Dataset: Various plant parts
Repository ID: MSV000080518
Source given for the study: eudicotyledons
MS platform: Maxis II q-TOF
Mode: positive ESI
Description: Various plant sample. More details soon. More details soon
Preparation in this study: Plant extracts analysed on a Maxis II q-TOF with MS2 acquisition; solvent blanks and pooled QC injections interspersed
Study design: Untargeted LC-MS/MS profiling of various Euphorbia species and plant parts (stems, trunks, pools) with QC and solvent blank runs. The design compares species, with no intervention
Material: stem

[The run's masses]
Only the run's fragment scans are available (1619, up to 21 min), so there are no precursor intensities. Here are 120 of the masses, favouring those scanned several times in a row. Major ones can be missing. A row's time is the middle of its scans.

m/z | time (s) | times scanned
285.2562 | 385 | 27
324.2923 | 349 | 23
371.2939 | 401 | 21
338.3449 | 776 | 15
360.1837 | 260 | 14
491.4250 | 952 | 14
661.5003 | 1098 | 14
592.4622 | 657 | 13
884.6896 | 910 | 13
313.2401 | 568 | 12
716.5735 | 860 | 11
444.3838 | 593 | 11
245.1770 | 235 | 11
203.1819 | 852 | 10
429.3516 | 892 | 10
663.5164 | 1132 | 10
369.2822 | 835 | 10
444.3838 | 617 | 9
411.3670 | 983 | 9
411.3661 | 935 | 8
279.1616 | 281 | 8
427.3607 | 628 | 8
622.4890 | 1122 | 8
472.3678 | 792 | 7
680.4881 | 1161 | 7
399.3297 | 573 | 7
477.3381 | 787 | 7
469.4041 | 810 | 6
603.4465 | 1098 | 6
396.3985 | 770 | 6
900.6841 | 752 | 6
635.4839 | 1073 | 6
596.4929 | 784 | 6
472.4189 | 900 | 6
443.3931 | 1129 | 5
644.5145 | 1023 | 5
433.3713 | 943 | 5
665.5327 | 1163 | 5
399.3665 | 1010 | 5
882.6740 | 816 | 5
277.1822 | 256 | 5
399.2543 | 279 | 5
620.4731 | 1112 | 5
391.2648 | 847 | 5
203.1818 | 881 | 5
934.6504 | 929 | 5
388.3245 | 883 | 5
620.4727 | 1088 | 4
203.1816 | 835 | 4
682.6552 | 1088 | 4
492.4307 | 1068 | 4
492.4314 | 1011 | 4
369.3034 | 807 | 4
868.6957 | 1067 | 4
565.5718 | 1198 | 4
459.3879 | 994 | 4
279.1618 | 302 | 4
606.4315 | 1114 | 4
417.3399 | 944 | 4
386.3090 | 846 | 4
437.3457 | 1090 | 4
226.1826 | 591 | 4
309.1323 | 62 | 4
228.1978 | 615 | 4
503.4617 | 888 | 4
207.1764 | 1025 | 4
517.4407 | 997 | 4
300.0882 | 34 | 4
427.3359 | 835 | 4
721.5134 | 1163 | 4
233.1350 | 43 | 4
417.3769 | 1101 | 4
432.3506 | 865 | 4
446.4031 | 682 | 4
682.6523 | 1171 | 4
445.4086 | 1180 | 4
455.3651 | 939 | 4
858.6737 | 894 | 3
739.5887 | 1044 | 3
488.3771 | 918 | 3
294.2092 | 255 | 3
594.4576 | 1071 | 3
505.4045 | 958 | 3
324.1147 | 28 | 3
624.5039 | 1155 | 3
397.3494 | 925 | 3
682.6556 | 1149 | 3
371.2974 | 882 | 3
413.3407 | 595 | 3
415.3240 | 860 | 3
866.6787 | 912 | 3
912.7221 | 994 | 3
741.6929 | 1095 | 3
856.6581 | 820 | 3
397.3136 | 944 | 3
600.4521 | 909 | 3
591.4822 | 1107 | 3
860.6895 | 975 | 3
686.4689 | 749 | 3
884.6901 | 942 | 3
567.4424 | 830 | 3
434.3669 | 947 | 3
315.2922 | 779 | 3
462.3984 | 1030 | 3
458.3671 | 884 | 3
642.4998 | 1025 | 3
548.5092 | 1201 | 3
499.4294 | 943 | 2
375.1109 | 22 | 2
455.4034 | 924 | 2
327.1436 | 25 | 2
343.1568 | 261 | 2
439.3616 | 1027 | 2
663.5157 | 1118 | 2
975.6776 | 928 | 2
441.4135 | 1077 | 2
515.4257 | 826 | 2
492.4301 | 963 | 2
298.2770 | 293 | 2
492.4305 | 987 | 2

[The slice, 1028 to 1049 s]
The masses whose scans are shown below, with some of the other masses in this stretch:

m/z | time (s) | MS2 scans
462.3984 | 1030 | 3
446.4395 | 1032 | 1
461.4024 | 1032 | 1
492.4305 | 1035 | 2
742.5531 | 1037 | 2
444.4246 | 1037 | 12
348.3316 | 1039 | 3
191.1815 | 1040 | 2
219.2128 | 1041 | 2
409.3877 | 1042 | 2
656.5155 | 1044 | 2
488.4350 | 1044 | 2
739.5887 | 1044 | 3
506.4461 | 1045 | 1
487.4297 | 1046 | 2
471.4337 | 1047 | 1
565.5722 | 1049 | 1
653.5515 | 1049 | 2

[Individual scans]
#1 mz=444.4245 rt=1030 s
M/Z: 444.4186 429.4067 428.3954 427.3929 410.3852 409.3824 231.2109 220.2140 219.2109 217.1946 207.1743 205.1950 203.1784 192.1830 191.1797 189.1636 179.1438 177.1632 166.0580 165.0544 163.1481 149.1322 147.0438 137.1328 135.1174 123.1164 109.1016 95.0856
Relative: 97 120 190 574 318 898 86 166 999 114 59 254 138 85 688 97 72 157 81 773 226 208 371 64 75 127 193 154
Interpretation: C30H54NO+; most likely C30H50O as [M+NH4]+. No structure assigned. Confidence 0.94.
Annotated peaks: 95.0856 = C7H11+ | 109.1016 = C8H13+ | 123.1164 = C9H15+ | 135.1174 = C10H15+ | 137.1328 = C10H17+ | 163.1481 = C12H19+ | 177.1632 = C13H21+ | 179.1438 = C12H19O+ | 189.1636 = C14H21+ | 191.1797 = C14H23+ | 203.1784 = C15H23+ | 205.1950 = C15H25+ | 207.1743 = C14H23O+ | 217.1946 = C16H25+ | 219.2109 = C16H27+ | 231.2109 = C17H27+ | 409.3824 = C30H49+ (loss of H2O + NH3) | 427.3929 = C30H51O+ (loss of NH3) | 444.4186 = precursor

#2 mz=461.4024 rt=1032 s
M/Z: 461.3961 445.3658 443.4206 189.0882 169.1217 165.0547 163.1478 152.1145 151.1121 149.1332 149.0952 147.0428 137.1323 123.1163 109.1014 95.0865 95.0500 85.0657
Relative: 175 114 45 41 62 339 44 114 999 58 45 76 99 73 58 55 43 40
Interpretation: Tentative composition C30H53O3+. Confidence 0.81.
Annotated peaks: 85.0657 = C5H9O+ | 95.0500 = C6H7O+ | 95.0865 = C7H11+ | 109.1014 = C8H13+ | 123.1163 = C9H15+ | 137.1323 = C10H17+ | 147.0428 = C9H7O2+ | 149.0952 = C10H13O+ | 151.1121 = C10H15O+ | 163.1478 = C12H19+ | 165.0547 = C9H9O3+ | 169.1217 = C10H17O2+ | 445.3658 = C29H49O3+ (loss of CH4) | 461.3961 = precursor

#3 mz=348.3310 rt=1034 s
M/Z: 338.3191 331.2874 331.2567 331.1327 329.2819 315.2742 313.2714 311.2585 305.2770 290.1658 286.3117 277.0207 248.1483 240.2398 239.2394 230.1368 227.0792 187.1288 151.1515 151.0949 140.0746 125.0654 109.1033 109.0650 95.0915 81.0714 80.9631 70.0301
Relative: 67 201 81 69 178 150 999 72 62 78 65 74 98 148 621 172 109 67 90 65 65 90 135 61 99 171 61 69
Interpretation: Small ions: 81.0714 C6H9+, 70.0301 C3H4NO+.

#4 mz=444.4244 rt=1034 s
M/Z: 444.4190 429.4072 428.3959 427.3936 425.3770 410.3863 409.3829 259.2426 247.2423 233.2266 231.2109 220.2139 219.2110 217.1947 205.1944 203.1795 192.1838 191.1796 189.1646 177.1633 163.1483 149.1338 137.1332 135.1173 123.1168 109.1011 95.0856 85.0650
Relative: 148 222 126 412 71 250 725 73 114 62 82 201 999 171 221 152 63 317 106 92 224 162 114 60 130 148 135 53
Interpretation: C30H54NO+; most likely C30H50O as [M+NH4]+. No structure assigned. A better scan would help confirm this. Confidence 0.86.
Annotated peaks: 85.0650 = C5H9O+ | 95.0856 = C7H11+ | 109.1011 = C8H13+ | 123.1168 = C9H15+ | 135.1173 = C10H15+ | 137.1332 = C10H17+ | 163.1483 = C12H19+ | 177.1633 = C13H21+ | 189.1646 = C14H21+ | 191.1796 = C14H23+ | 203.1795 = C15H23+ | 205.1944 = C15H25+ | 217.1947 = C16H25+ | 219.2110 = C16H27+ | 231.2109 = C17H27+ | 233.2266 = C17H29+ | 247.2423 = C18H31+ | 259.2426 = C19H31+ | 409.3829 = C30H49+ (loss of H2O + NH3) | 427.3936 = C30H51O+ (loss of NH3) | 444.4190 = precursor

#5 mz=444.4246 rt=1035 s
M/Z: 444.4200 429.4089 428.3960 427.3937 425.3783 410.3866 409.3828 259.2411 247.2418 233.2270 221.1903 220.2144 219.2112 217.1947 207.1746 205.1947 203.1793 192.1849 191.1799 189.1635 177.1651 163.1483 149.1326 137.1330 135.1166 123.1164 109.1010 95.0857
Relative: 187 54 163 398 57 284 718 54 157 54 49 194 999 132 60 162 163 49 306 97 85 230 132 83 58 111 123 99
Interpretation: C30H54NO+; most likely C30H50O as [M+NH4]+. No structure assigned. A better scan would help confirm this. Confidence 0.85.
Annotated peaks: 95.0857 = C7H11+ | 109.1010 = C8H13+ | 123.1164 = C9H15+ | 135.1166 = C10H15+ | 137.1330 = C10H17+ | 163.1483 = C12H19+ | 177.1651 = C13H21+ | 189.1635 = C14H21+ | 191.1799 = C14H23+ | 203.1793 = C15H23+ | 205.1947 = C15H25+ | 207.1746 = C14H23O+ | 217.1947 = C16H25+ | 219.2112 = C16H27+ | 221.1903 = C15H25O+ | 233.2270 = C17H29+ | 247.2418 = C18H31+ | 259.2411 = C19H31+ | 409.3828 = C30H49+ (loss of H2O + NH3) | 427.3937 = C30H51O+ (loss of NH3) | 444.4200 = precursor

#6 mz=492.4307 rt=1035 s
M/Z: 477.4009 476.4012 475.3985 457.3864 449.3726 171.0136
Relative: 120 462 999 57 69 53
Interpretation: Ranked ion formulas (unconfirmed): C27H58NO6+, score 0.30.

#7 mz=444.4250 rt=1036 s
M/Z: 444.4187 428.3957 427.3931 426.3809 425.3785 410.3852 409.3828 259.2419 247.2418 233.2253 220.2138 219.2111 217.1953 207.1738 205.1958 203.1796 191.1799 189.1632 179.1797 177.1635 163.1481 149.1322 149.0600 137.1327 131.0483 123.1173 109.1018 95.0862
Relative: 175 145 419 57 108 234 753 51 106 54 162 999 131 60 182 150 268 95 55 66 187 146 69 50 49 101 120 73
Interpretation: C30H54NO+; most likely C30H50O as [M+NH4]+. No structure assigned. A better scan would help confirm this. Confidence 0.85.
Annotated peaks: 95.0862 = C7H11+ | 109.1018 = C8H13+ | 123.1173 = C9H15+ | 131.0483 = C9H7O+ | 137.1327 = C10H17+ | 163.1481 = C12H19+ | 177.1635 = C13H21+ | 179.1797 = C13H23+ | 189.1632 = C14H21+ | 191.1799 = C14H23+ | 203.1796 = C15H23+ | 205.1958 = C15H25+ | 207.1738 = C14H23O+ | 217.1953 = C16H25+ | 219.2111 = C16H27+ | 233.2253 = C17H29+ | 247.2418 = C18H31+ | 259.2419 = C19H31+ | 409.3828 = C30H49+ (loss of H2O + NH3) | 427.3931 = C30H51O+ (loss of NH3) | 444.4187 = precursor

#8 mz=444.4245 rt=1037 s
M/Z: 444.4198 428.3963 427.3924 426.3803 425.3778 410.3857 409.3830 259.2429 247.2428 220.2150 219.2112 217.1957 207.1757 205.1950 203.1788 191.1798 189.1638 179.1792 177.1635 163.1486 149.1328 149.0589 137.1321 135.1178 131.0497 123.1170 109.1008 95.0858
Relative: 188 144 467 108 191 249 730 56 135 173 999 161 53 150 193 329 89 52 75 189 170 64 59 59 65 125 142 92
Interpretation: C30H54NO+; most likely C30H50O as [M+NH4]+. No structure assigned. A better scan would help confirm this. Confidence 0.84.
Annotated peaks: 95.0858 = C7H11+ | 109.1008 = C8H13+ | 123.1170 = C9H15+ | 131.0497 = C9H7O+ | 135.1178 = C10H15+ | 137.1321 = C10H17+ | 163.1486 = C12H19+ | 177.1635 = C13H21+ | 179.1792 = C13H23+ | 189.1638 = C14H21+ | 191.1798 = C14H23+ | 203.1788 = C15H23+ | 205.1950 = C15H25+ | 207.1757 = C14H23O+ | 217.1957 = C16H25+ | 219.2112 = C16H27+ | 247.2428 = C18H31+ | 259.2429 = C19H31+ | 409.3830 = C30H49+ (loss of H2O + NH3) | 427.3924 = C30H51O+ (loss of NH3) | 444.4198 = precursor

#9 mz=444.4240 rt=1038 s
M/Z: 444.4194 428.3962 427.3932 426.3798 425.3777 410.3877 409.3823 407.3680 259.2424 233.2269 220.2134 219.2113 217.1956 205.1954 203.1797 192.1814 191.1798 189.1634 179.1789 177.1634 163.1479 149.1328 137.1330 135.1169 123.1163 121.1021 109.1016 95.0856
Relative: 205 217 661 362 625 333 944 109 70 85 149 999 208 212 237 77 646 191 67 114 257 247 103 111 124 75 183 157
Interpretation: C30H54NO+; most likely C30H50O as [M+NH4]+. No structure assigned. A better scan would help confirm this. Confidence 0.87.
Annotated peaks: 95.0856 = C7H11+ | 109.1016 = C8H13+ | 123.1163 = C9H15+ | 135.1169 = C10H15+ | 137.1330 = C10H17+ | 163.1479 = C12H19+ | 177.1634 = C13H21+ | 179.1789 = C13H23+ | 189.1634 = C14H21+ | 191.1798 = C14H23+ | 203.1797 = C15H23+ | 205.1954 = C15H25+ | 217.1956 = C16H25+ | 219.2113 = C16H27+ | 233.2269 = C17H29+ | 259.2424 = C19H31+ | 409.3823 = C30H49+ (loss of H2O + NH3) | 427.3932 = C30H51O+ (loss of NH3) | 444.4194 = precursor

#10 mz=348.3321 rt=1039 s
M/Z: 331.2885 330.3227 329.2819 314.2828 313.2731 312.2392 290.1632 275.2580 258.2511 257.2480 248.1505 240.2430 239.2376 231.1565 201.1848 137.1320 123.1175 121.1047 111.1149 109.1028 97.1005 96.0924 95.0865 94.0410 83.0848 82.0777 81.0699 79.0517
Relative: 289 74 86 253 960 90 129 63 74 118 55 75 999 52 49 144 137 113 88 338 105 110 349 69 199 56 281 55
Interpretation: Small ions: 123.1175 C9H15+, 111.1149 C8H15+, 109.1028 C8H13+, 97.1005 C7H13+, 95.0865 C7H11+, 83.0848 C6H11+.

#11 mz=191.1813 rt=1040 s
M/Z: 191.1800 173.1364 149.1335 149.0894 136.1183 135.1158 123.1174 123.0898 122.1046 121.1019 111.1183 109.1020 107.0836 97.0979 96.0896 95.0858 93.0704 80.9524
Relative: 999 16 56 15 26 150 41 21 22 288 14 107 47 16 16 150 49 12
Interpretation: Ion formula C14H23+; adduct and structure open. Confidence 1.00.
Annotated peaks: 93.0704 = C7H9+ (loss of C7H14) | 95.0858 = C7H11+ (loss of C7H12) | 107.0836 = C8H11+ (loss of C6H12) | 109.1020 = C8H13+ (loss of C6H10) | 111.1183 = C8H15+ (loss of C6H8) | 123.1174 = C9H15+ (loss of C5H8) | 135.1158 = C10H15+ (loss of C4H8) | 191.1800 = precursor

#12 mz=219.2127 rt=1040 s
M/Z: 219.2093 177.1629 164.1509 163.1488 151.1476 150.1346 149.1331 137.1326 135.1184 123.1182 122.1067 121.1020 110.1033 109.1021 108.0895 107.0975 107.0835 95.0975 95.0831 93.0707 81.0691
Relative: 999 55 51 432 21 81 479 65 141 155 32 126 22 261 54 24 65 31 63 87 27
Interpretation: Ion formula C16H27+; adduct and structure open. Confidence 1.00.
Annotated peaks: 81.0691 = C6H9+ | 93.0707 = C7H9+ | 107.0835 = C8H11+ | 109.1021 = C8H13+ | 123.1182 = C9H15+ (loss of C7H12) | 135.1184 = C10H15+ (loss of C6H12) | 137.1326 = C10H17+ (loss of C6H10) | 151.1476 = C11H19+ (loss of C5H8) | 163.1488 = C12H19+ (loss of C4H8) | 177.1629 = C13H21+ (loss of C3H6) | 219.2093 = precursor

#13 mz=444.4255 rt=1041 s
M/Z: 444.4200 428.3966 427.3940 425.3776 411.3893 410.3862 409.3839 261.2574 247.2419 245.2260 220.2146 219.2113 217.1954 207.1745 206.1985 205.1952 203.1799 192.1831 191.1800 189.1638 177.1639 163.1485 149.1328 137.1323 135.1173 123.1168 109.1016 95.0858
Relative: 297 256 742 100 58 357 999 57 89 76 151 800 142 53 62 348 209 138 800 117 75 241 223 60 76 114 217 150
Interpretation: Small ions: 163.1485 C12H19+, 135.1173 C10H15+, 109.1016 C8H13+, 95.0858 C7H11+.

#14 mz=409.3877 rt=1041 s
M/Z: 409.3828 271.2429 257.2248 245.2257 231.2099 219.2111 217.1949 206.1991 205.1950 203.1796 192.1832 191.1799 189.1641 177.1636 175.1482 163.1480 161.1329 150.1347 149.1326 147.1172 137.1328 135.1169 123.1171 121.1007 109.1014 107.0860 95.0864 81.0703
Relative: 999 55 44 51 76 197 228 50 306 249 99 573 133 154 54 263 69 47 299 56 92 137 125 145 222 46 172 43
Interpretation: Tentative composition C30H49+. A better scan would help confirm this. Confidence 0.55.
Annotated peaks: 81.0703 = C6H9+ | 95.0864 = C7H11+ | 107.0860 = C8H11+ | 109.1014 = C8H13+ | 123.1171 = C9H15+ | 135.1169 = C10H15+ | 137.1328 = C10H17+ | 147.1172 = C11H15+ | 161.1329 = C12H17+ | 163.1480 = C12H19+ | 175.1482 = C13H19+ | 177.1636 = C13H21+ | 189.1641 = C14H21+ | 191.1799 = C14H23+ | 203.1796 = C15H23+ | 205.1950 = C15H25+ | 217.1949 = C16H25+ | 219.2111 = C16H27+ | 231.2099 = C17H27+ | 245.2257 = C18H29+ | 257.2248 = C19H29+ | 271.2429 = C20H31+ | 409.3828 = precursor

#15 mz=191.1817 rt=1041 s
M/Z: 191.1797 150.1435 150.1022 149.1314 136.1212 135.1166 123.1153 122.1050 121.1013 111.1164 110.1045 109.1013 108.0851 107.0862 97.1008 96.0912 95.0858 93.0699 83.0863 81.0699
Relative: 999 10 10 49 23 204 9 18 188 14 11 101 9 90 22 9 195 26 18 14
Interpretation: Ion formula C14H23+; adduct and structure open. Confidence 1.00.
Annotated peaks: 81.0699 = C6H9+ | 83.0863 = C6H11+ | 93.0699 = C7H9+ (loss of C7H14) | 95.0858 = C7H11+ (loss of C7H12) | 97.1008 = C7H13+ (loss of C7H10) | 107.0862 = C8H11+ (loss of C6H12) | 109.1013 = C8H13+ (loss of C6H10) | 111.1164 = C8H15+ (loss of C6H8) | 123.1153 = C9H15+ (loss of C5H8) | 135.1166 = C10H15+ (loss of C4H8) | 191.1797 = precursor

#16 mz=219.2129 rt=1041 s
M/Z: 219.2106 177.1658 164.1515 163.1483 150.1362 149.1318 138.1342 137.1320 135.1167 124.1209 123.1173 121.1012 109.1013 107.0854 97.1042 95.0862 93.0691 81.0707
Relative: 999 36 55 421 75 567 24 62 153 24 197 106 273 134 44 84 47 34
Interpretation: Ion formula C16H27+; adduct and structure open. Confidence 1.00.
Annotated peaks: 81.0707 = C6H9+ | 93.0691 = C7H9+ | 95.0862 = C7H11+ | 107.0854 = C8H11+ | 109.1013 = C8H13+ | 123.1173 = C9H15+ (loss of C7H12) | 135.1167 = C10H15+ (loss of C6H12) | 137.1320 = C10H17+ (loss of C6H10) | 163.1483 = C12H19+ (loss of C4H8) | 219.2106 = precursor

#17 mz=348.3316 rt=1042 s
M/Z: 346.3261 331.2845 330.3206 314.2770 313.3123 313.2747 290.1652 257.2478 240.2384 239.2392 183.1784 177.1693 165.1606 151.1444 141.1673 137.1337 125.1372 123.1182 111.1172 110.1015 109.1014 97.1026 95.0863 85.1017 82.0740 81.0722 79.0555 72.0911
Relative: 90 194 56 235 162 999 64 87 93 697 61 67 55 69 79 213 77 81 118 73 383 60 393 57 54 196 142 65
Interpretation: Small ions: 137.1337 C10H17+, 123.1182 C9H15+, 111.1172 C8H15+, 97.1026 C7H13+, 95.0863 C7H11+, 85.1017 C6H13+, 79.0555 C6H7+.

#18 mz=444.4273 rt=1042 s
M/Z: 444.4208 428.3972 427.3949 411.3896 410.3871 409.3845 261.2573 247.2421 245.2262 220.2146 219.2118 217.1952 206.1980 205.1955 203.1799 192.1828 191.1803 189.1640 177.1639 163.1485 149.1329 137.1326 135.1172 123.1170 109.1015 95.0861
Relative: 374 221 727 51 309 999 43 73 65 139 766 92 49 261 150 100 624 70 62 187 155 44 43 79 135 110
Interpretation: Small ions: 163.1485 C12H19+, 109.1015 C8H13+, 95.0861 C7H11+.

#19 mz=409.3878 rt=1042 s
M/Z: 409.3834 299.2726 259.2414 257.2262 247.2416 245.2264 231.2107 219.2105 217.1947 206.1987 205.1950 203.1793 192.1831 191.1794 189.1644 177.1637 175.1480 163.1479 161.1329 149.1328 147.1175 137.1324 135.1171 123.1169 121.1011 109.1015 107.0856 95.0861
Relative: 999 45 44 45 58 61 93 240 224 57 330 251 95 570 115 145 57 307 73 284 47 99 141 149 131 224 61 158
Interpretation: Tentative composition C30H49+. A better scan would help confirm this. Confidence 0.75.
Annotated peaks: 95.0861 = C7H11+ | 107.0856 = C8H11+ | 109.1015 = C8H13+ | 123.1169 = C9H15+ | 135.1171 = C10H15+ | 137.1324 = C10H17+ | 147.1175 = C11H15+ | 161.1329 = C12H17+ | 163.1479 = C12H19+ | 175.1480 = C13H19+ | 177.1637 = C13H21+ | 189.1644 = C14H21+ | 191.1794 = C14H23+ | 203.1793 = C15H23+ | 205.1950 = C15H25+ | 217.1947 = C16H25+ | 219.2105 = C16H27+ | 231.2107 = C17H27+ | 245.2264 = C18H29+ | 247.2416 = C18H31+ | 257.2262 = C19H29+ | 259.2414 = C19H31+ | 299.2726 = C22H35+ | 409.3834 = precursor

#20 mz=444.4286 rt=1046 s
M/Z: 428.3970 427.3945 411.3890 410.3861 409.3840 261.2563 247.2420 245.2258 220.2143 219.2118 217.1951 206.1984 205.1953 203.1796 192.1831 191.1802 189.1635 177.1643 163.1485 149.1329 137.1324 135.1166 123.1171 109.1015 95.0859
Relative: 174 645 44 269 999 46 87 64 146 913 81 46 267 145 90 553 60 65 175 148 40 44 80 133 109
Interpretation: Small ions: 163.1485 C12H19+, 123.1171 C9H15+, 109.1015 C8H13+, 95.0859 C7H11+.

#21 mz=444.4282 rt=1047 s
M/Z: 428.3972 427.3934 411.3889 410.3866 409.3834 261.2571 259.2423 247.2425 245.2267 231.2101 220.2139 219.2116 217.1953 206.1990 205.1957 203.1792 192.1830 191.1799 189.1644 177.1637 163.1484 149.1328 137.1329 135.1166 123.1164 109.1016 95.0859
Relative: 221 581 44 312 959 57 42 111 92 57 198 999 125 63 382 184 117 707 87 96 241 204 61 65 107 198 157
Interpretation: Small ions: 163.1484 C12H19+, 137.1329 C10H17+, 109.1016 C8H13+, 95.0859 C7H11+.

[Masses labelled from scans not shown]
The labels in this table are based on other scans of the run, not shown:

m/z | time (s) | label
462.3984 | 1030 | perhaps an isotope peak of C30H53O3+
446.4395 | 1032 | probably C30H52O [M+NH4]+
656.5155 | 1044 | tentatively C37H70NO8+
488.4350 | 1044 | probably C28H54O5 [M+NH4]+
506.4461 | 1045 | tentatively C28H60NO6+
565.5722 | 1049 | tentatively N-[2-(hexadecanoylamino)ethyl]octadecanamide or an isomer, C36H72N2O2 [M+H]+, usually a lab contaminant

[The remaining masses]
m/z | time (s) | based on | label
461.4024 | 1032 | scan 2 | tentatively C30H53O3+
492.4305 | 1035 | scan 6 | unknown
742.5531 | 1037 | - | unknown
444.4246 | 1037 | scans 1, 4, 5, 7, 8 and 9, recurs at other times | probably C30H50O [M+NH4]+ (perhaps background, or a peak's tail)
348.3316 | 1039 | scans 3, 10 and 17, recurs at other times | unknown (perhaps background, or a peak's tail)
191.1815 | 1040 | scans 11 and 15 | C14H23+
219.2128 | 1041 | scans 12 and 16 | C16H27+
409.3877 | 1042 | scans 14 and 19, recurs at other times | tentatively C30H49+ (perhaps background, or a peak's tail)
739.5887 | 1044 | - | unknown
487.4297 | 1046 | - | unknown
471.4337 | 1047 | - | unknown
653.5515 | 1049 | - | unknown